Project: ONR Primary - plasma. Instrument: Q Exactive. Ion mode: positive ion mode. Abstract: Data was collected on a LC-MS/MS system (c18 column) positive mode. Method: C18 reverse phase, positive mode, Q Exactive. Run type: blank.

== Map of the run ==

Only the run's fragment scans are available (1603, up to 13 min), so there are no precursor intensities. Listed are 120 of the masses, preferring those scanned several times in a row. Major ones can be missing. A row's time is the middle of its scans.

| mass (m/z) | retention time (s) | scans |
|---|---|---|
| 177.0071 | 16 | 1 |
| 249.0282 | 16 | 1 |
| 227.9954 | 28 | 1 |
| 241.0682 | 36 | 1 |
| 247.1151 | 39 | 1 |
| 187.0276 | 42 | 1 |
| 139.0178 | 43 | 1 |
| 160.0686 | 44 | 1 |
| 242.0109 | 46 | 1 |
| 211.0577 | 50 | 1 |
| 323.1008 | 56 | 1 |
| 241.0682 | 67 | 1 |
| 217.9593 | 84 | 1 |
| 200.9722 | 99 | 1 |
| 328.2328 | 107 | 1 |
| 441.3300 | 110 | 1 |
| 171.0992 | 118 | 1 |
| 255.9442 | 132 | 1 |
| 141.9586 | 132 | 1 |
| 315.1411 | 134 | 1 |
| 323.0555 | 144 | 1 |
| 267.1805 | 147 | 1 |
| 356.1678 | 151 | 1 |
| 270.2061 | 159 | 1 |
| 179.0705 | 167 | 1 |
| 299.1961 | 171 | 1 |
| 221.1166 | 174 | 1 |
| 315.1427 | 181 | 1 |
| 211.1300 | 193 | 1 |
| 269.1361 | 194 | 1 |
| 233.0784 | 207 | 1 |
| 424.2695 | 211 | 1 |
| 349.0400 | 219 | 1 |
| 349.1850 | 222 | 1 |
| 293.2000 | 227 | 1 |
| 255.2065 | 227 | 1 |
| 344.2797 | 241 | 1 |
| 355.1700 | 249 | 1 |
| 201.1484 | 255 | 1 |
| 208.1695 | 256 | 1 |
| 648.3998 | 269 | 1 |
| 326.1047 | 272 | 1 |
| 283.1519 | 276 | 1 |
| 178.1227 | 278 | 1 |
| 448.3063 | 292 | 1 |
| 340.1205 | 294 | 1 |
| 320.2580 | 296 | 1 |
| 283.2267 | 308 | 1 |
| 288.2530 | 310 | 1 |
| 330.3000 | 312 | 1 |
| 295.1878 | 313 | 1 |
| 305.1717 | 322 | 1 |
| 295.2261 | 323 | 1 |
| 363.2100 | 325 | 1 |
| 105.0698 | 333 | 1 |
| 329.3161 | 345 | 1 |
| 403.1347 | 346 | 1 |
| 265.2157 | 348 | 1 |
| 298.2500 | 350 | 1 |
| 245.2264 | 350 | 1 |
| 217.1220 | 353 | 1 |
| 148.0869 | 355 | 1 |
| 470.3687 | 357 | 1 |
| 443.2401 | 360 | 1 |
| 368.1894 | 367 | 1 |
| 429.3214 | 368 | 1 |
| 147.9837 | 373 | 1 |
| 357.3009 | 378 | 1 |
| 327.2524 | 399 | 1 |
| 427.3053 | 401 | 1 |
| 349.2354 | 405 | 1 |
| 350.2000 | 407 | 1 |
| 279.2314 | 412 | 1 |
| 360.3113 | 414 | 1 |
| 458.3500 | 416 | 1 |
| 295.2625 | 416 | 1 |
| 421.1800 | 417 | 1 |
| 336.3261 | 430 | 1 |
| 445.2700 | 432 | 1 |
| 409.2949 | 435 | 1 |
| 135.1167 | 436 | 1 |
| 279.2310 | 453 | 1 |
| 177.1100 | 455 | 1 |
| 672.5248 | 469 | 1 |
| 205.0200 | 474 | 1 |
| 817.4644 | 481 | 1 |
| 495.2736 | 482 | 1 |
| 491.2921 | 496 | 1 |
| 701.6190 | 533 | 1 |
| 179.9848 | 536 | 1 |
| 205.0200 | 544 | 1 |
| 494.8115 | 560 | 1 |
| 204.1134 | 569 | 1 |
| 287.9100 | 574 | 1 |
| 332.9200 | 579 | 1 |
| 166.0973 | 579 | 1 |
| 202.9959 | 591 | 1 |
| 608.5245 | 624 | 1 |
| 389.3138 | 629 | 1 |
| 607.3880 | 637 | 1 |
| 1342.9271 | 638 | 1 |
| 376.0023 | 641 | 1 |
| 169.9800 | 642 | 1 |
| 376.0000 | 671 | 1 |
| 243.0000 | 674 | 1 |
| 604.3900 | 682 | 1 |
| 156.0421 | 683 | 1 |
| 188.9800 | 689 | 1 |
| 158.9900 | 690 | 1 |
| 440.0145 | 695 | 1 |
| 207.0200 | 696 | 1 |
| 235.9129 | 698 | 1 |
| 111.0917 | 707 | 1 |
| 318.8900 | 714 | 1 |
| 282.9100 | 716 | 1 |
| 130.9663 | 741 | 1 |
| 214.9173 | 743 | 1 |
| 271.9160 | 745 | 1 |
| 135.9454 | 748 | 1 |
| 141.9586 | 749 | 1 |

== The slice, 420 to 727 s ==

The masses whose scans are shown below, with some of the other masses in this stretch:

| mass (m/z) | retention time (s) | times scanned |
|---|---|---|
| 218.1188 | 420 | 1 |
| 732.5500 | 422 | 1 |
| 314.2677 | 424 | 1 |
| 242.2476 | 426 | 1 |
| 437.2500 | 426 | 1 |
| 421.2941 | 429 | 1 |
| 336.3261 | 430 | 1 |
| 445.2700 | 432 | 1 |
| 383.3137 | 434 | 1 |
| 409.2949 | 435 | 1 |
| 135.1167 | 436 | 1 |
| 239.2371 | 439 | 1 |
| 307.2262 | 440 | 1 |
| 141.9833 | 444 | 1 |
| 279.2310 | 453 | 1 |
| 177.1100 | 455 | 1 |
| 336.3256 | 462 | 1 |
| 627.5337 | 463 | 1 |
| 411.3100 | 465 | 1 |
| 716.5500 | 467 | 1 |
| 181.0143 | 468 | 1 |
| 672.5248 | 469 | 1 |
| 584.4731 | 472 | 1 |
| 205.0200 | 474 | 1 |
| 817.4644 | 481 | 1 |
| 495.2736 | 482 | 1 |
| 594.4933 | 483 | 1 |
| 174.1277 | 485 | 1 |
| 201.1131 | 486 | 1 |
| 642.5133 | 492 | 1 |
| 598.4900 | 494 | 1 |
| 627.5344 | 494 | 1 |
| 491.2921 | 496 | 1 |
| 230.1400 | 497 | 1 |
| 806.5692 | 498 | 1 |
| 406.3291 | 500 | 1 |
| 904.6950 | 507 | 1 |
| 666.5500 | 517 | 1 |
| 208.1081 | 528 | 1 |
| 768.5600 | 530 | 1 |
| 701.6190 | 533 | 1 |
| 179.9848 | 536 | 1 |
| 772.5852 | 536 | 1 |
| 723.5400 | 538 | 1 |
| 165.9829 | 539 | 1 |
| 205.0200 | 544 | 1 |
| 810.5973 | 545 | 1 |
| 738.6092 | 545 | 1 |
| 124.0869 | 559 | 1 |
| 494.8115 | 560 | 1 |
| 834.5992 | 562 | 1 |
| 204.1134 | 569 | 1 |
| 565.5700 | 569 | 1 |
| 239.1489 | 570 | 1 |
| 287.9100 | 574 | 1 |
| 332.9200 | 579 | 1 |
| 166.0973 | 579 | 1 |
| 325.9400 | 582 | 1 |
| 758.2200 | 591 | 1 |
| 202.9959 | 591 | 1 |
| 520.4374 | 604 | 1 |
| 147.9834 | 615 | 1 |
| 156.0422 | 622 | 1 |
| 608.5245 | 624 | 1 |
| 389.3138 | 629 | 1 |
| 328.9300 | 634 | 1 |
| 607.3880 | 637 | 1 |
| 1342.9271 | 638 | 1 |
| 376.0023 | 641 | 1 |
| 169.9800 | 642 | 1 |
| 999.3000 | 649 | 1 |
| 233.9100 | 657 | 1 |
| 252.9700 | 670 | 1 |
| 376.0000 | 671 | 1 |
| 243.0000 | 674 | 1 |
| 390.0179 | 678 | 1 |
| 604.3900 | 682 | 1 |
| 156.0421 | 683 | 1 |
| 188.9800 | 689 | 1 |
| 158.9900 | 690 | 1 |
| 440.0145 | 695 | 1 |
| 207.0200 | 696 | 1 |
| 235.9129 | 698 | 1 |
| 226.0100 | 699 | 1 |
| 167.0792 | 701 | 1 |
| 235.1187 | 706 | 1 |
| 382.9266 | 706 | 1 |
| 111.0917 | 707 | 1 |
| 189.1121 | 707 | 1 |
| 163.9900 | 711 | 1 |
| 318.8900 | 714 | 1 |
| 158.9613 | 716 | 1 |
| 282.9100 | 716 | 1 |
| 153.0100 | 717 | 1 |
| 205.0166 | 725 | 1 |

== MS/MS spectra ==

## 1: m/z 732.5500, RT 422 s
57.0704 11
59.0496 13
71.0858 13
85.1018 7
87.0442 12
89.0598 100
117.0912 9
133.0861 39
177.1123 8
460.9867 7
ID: Tentatively CCCCCCCCCCCCOCCOCCOCCOCCOCCOCCOCCOCCOCCOCCOCCOCCO or a related isomer (C36H74O13, [M+NH4]+).
Fragment ions:
57.0704 = C4H9+
59.0496 = C3H7O+
71.0858 = C5H11+
85.1018 = C6H13+
87.0442 = C4H7O2+
89.0598 = C4H9O2+
117.0912 = C6H13O2+
133.0861 = C6H13O3+
177.1123 = C8H17O4+

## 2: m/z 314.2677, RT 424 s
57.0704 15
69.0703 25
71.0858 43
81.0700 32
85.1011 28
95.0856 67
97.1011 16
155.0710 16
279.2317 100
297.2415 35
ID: C18H36NO3+; most likely C18H32O3 as [M+NH4]+. No structure assigned.
Fragment ions:
57.0704 = C4H9+
69.0703 = C5H9+
71.0858 = C5H11+
81.0700 = C6H9+
85.1011 = C6H13+
95.0856 = C7H11+
97.1011 = C7H13+
155.0710 = C8H11O3+
279.2317 = C18H31O2+ (H2O + NH3 lost)
297.2415 = C18H33O3+ (NH3 lost)

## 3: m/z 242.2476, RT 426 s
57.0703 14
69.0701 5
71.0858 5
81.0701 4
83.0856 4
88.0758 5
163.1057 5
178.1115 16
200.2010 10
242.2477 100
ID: Best ion formula, uncertain: C15H32NO+.
Fragment ions:
57.0703 = C4H9+
69.0701 = C5H9+
71.0858 = C5H11+
81.0701 = C6H9+
83.0856 = C6H11+
88.0758 = C4H10NO+
200.2010 = C12H26NO+ (C3H6 lost)
242.2477 = C15H32NO+ precursor

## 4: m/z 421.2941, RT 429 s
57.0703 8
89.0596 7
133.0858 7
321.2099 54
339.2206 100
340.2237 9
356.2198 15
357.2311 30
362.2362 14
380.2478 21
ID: By mass alone: 89.0596 C4H9O2+, 57.0703 C4H9+.

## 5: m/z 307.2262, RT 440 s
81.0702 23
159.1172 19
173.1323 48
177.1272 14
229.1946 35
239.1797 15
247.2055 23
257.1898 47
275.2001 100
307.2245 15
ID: Composition C19H31O3+; not identified further.
Fragment ions:
81.0702 = C6H9+
159.1172 = C12H15+
173.1323 = C13H17+
177.1272 = C12H17O+
229.1946 = C17H25+ (C2H6O3 lost)
239.1797 = C18H23+
247.2055 = C17H27O+ (C2H4O2 lost)
257.1898 = C18H25O+
275.2001 = C18H27O2+ (CH4O lost)
307.2245 = C19H31O3+ precursor

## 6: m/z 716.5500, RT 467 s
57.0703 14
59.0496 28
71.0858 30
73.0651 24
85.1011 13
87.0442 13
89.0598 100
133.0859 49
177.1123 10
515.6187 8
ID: Tentatively CCCCCCCCCCCCCCOCCOCCOCCOCCOCCOCCOCCOCCOCCOCCOCCO or a related isomer (C36H74O12, [M+NH4]+). Class: Organooxygen compounds.
Fragment ions:
57.0703 = C4H9+
59.0496 = C3H7O+
71.0858 = C5H11+
73.0651 = C4H9O+
85.1011 = C6H13+
87.0442 = C4H7O2+
89.0598 = C4H9O2+
133.0859 = C6H13O3+
177.1123 = C8H17O4+

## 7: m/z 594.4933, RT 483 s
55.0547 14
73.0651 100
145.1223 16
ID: Best ion formula, uncertain: C32H68NO8+.
Fragment ions:
55.0547 = C4H7+
73.0651 = C4H9O+
145.1223 = C8H17O2+
Ranked candidates for C32H64O8 [M+NH4]+:
1,6,11,16,21,26,31,36-octaoxacyclotetracontane, C1CCOCCCCOCCCCOCCCCOCCCCOCCCCOCCCCOCCCCOC1 32%
none of these 68%

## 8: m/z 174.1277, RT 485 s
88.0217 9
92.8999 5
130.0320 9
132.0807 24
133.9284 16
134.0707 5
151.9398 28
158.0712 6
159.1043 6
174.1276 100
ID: Composition C12H16N+; not identified further.

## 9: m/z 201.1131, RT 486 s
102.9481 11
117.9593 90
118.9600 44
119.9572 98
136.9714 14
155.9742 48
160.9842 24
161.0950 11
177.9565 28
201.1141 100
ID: Likely inorganic or metal-containing ion.

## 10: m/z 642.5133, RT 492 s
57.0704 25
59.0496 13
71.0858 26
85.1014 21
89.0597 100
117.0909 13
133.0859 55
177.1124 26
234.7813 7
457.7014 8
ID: Tentatively CCCCCCCCCCCCCCCOCCOCCOCCOCCOCCOCCOCCOCCOCCO or a related isomer (C33H68O10, [M+NH4]+). Class: Organooxygen compounds.
Fragment ions:
57.0704 = C4H9+
59.0496 = C3H7O+
71.0858 = C5H11+
85.1014 = C6H13+
89.0597 = C4H9O2+
117.0909 = C6H13O2+
133.0859 = C6H13O3+
177.1124 = C8H17O4+

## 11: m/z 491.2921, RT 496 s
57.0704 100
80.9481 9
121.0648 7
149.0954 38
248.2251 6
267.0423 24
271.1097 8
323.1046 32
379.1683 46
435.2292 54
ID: C28H44O5P+; most likely C28H43O5P as [M+H]+. No structure assigned.
Fragment ions:
57.0704 = C4H9+
121.0648 = C8H9O+
149.0954 = C10H13O+
267.0423 = C12H12O5P+
271.1097 = C13H20O4P+
323.1046 = C16H20O5P+
379.1683 = C20H28O5P+
435.2292 = C24H36O5P+ (C4H8 lost)

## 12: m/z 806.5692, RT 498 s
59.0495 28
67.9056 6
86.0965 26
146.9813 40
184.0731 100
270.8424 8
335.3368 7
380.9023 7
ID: By mass alone: 86.0965 C5H12N+, 59.0495 C3H7O+.

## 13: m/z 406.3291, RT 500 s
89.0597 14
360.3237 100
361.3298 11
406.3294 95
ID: Composition C23H45NNaO3+; not identified further. Another ion of the same compound would help confirm this.
Fragment ions:
360.3237 = C22H43NNaO+ (CH2O2 lost)
406.3294 = C23H45NNaO3+ precursor

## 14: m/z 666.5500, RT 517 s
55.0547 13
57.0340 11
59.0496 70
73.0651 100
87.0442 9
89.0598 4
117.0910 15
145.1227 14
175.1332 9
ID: Ranked ion formulas (unconfirmed): C36H76NO9+ 0.86. If right, neutral C36H72O9, [M+NH4]+. Under C36H76NO9+: peaks explained: 175.1332 C9H19O3+, 145.1227 C8H17O2+, 117.0910 C6H13O2+, 87.0442 C4H7O2+, 73.0651 C4H9O+, 59.0496 C3H7O+, 57.0340 C3H5O+, 55.0547 C4H7+.

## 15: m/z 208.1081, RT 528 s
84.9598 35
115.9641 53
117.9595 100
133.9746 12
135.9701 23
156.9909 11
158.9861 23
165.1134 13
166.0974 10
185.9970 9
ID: Best ion formula, uncertain: C10H14N3O2+. Another ion of the same compound would help confirm this. Some main peaks are unassigned, so the spectrum may be mixed.

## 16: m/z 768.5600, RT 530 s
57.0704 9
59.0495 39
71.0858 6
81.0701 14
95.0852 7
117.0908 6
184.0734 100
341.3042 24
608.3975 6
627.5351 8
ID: By mass alone: 95.0852 C7H11+, 81.0701 C6H9+, 71.0858 C5H11+, 59.0495 C3H7O+, 57.0704 C4H9+.

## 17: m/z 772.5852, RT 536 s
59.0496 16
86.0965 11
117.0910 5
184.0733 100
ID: Composition C43H83NO8P+; not identified further. Class: Glycerophospholipids.
Fragment ions:
59.0496 = C3H7O+
86.0965 = C5H12N+
117.0910 = C6H13O2+
184.0733 = C5H15NO4P+

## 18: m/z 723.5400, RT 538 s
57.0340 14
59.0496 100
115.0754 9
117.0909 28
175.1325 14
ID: Ranked ion formulas (unconfirmed): C42H75O9+ 0.73. If right, neutral C42H74O9, [M+H]+. Under C42H75O9+: fragment formulas: 175.1325 C9H19O3+, 117.0909 C6H13O2+, 115.0754 C6H11O2+, 59.0496 C3H7O+, 57.0340 C3H5O+.

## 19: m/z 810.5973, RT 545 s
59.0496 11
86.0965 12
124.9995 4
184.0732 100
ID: Level 3: PC 38:4 | C46H84NO8P | [M+H]+. Sum composition; the individual chains are not resolved.
Fragment ions:
59.0496 = C3H7O+
86.0965 = C5H12N+
124.9995 = C2H6O4P+
184.0732 = C5H15NO4P+

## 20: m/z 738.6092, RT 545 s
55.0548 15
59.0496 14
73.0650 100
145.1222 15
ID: Ranked ion formulas (unconfirmed): C40H84NO10+ 0.56. Under C40H84NO10+: peaks explained: 145.1222 C8H17O2+, 73.0650 C4H9O+, 59.0496 C3H7O+, 55.0548 C4H7+.

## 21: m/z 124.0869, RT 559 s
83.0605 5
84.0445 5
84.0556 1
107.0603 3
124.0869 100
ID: Composition C6H10N3+; not identified further.
Fragment ions:
83.0605 = C4H7N2+ (C2H3N lost)
84.0556 = C3H6N3+ (C3H4 lost)
107.0603 = C6H7N2+ (NH3 lost)
124.0869 = C6H10N3+ precursor

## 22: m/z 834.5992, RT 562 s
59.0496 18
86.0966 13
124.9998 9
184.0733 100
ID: PC 40:6, C48H84NO8P, [M+H]+; phosphatidylcholine by its class-specific fragments. Only the total of carbons and double bonds is known.
Fragment ions:
59.0496 = C3H7O+
86.0966 = C5H12N+
124.9998 = C2H6O4P+
184.0733 = C5H15NO4P+

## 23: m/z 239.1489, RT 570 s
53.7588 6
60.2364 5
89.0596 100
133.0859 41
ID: Likely pentaethylene glycol, OCCOCCOCCOCCOCCO (C10H22O6, [M+H]+). A better scan would help confirm this.
Fragment ions:
89.0596 = C4H9O2+ (*CCOCCO)
133.0859 = C6H13O3+ (*CCOCCOCCO)
Ranked candidates for C10H22O6 [M+H]+:
pentaethylene glycol, OCCOCCOCCOCCOCCO 71%
none of these 29%

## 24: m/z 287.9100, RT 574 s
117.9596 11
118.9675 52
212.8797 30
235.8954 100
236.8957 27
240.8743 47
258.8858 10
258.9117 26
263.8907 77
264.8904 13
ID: Likely inorganic or metal-containing ion.

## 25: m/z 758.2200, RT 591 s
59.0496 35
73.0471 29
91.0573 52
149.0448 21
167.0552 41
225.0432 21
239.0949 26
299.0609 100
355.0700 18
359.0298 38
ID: Likely siloxane background ion.

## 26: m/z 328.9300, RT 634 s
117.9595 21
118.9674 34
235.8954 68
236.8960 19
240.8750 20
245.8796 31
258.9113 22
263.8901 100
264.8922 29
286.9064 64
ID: Likely inorganic or metal-containing ion.

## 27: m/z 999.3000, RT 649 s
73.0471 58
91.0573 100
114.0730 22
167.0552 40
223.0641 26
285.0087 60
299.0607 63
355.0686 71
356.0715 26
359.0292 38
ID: Likely siloxane background ion.

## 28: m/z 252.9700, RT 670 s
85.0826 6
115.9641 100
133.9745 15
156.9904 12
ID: Likely inorganic or metal-containing ion.

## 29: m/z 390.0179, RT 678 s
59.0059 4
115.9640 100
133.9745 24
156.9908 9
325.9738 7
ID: Likely inorganic or metal-containing ion.

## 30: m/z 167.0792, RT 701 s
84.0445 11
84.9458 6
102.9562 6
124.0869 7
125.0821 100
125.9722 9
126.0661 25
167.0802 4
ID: By mass alone: 126.0661 C5H8N3O+, 125.0821 C5H9N4+, 84.0445 C4H6NO+.

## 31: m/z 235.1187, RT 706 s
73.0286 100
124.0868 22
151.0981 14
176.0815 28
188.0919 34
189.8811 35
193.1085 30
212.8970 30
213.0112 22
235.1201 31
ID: Composition C11H15N4O2+; not identified further. Another ion of the same compound would help confirm this.
Fragment ions:
73.0286 = C3H5O2+
124.0868 = C6H10N3+
151.0981 = C7H11N4+ (C4H4O2 lost)
176.0815 = C9H10N3O+ (C2H5NO lost)
193.1085 = C9H13N4O+ (C2H2O lost)
235.1201 = C11H15N4O2+ precursor

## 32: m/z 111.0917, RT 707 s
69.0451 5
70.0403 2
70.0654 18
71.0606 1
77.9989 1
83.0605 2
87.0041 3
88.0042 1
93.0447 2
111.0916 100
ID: Composition C6H11N2+; not identified further.
Fragment ions:
69.0451 = C3H5N2+ (C3H6 lost)
70.0654 = C4H8N+ (C2H3N lost)
71.0606 = C3H7N2+ (C3H4 lost)
83.0605 = C4H7N2+ (C2H4 lost)
111.0916 = C6H11N2+ precursor

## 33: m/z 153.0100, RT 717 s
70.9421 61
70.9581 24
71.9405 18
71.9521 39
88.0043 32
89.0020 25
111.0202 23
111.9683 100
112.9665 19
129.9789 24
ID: Likely inorganic or metal-containing ion.

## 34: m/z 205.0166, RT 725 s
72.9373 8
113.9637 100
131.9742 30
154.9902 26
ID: Likely inorganic or metal-containing ion.

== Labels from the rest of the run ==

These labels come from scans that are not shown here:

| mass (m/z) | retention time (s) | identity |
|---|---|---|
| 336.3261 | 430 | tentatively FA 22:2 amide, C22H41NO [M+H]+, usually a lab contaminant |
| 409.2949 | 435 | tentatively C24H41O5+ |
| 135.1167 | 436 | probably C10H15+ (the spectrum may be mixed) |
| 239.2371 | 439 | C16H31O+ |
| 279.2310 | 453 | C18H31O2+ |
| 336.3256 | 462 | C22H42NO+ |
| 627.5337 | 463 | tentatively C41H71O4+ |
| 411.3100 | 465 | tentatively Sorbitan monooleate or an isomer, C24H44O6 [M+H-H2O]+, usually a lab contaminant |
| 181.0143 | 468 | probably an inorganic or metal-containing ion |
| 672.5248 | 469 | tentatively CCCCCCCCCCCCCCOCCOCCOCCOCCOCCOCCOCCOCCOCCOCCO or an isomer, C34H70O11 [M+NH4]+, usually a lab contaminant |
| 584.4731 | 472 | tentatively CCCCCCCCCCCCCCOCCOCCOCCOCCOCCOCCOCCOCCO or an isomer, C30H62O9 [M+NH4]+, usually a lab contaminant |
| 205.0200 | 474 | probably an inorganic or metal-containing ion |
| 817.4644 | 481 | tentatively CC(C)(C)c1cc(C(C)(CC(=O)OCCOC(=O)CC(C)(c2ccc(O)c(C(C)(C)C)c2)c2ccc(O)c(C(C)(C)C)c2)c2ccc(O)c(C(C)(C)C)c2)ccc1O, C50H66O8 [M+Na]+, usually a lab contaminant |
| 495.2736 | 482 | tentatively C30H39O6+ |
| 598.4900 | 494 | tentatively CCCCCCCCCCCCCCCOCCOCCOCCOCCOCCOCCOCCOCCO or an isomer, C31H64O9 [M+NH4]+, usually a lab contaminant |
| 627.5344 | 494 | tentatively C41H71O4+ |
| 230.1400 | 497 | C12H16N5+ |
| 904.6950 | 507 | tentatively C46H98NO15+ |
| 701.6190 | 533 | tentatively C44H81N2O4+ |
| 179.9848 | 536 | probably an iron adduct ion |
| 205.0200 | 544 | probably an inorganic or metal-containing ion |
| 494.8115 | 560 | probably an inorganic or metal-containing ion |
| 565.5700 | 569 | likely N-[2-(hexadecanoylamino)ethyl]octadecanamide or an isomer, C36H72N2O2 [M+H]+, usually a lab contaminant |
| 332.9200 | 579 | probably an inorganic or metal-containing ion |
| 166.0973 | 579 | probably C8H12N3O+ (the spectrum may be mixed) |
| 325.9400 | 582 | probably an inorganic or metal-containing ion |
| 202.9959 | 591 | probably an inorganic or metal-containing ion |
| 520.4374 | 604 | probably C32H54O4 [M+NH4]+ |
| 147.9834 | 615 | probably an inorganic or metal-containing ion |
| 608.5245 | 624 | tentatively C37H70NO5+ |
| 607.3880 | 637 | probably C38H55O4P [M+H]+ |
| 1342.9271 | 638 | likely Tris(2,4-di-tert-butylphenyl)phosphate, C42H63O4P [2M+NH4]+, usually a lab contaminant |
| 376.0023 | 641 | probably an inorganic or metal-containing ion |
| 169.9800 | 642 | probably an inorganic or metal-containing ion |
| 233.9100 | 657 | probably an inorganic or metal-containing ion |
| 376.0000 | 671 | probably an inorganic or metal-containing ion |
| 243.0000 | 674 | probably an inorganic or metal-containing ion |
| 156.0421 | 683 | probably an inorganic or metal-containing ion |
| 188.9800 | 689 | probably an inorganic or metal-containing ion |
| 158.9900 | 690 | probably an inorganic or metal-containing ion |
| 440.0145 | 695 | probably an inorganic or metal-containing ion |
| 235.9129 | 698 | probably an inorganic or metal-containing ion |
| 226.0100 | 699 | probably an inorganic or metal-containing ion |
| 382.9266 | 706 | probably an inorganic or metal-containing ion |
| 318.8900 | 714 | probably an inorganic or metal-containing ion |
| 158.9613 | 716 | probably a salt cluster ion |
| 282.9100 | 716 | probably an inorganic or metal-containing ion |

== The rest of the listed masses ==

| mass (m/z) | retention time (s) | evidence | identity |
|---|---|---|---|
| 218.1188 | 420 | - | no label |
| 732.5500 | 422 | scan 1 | tentatively CCCCCCCCCCCCOCCOCCOCCOCCOCCOCCOCCOCCOCCOCCOCCOCCO or an isomer, C36H74O13 [M+NH4]+, usually a lab contaminant |
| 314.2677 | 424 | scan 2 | probably C18H32O3 [M+NH4]+ |
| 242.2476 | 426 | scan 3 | tentatively C15H32NO+ |
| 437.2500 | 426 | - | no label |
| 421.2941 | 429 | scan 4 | no label |
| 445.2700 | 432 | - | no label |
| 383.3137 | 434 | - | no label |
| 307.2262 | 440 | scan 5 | C19H31O3+ |
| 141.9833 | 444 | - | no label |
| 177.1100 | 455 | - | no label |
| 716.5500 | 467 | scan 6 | tentatively CCCCCCCCCCCCCCOCCOCCOCCOCCOCCOCCOCCOCCOCCOCCOCCO or an isomer, C36H74O12 [M+NH4]+, usually a lab contaminant |
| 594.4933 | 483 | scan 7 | tentatively C32H68NO8+ |
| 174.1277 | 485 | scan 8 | probably C12H16N+ |
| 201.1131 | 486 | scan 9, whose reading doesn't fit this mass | no label |
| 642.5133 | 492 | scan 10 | tentatively CCCCCCCCCCCCCCCOCCOCCOCCOCCOCCOCCOCCOCCOCCO or an isomer, C33H68O10 [M+NH4]+, usually a lab contaminant |
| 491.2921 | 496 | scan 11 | probably C28H43O5P [M+H]+ |
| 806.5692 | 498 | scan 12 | no label |
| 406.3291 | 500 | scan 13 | probably C23H45NNaO3+ |
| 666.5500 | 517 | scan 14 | no label |
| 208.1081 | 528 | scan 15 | tentatively C10H14N3O2+ (the spectrum may be mixed) |
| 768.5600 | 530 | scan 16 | no label |
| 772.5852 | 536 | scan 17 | C43H83NO8P+ |
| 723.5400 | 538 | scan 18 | no label |
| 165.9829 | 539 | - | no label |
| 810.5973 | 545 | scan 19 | PC 38:4, C46H84NO8P [M+H]+ |
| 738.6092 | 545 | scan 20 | no label |
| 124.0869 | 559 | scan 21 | C6H10N3+ |
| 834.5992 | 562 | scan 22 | PC 40:6, C48H84NO8P [M+H]+ |
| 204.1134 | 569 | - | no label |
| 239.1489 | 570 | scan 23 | likely pentaethylene glycol, C10H22O6 [M+H]+, usually a lab contaminant |
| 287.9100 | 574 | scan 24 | probably an inorganic or metal-containing ion |
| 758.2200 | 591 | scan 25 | probably a siloxane background ion |
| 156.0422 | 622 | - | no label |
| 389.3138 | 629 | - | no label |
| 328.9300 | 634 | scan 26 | probably an inorganic or metal-containing ion |
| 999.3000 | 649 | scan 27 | probably a siloxane background ion |
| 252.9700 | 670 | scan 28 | probably an inorganic or metal-containing ion |
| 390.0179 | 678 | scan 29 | probably an inorganic or metal-containing ion |
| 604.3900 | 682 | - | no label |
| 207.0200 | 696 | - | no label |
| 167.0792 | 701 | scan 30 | no label |
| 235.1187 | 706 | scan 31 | probably C11H15N4O2+ |
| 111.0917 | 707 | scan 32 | C6H11N2+ |
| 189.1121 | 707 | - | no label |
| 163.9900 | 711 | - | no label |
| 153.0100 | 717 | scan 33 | probably an inorganic or metal-containing ion |
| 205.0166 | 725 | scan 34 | probably an inorganic or metal-containing ion |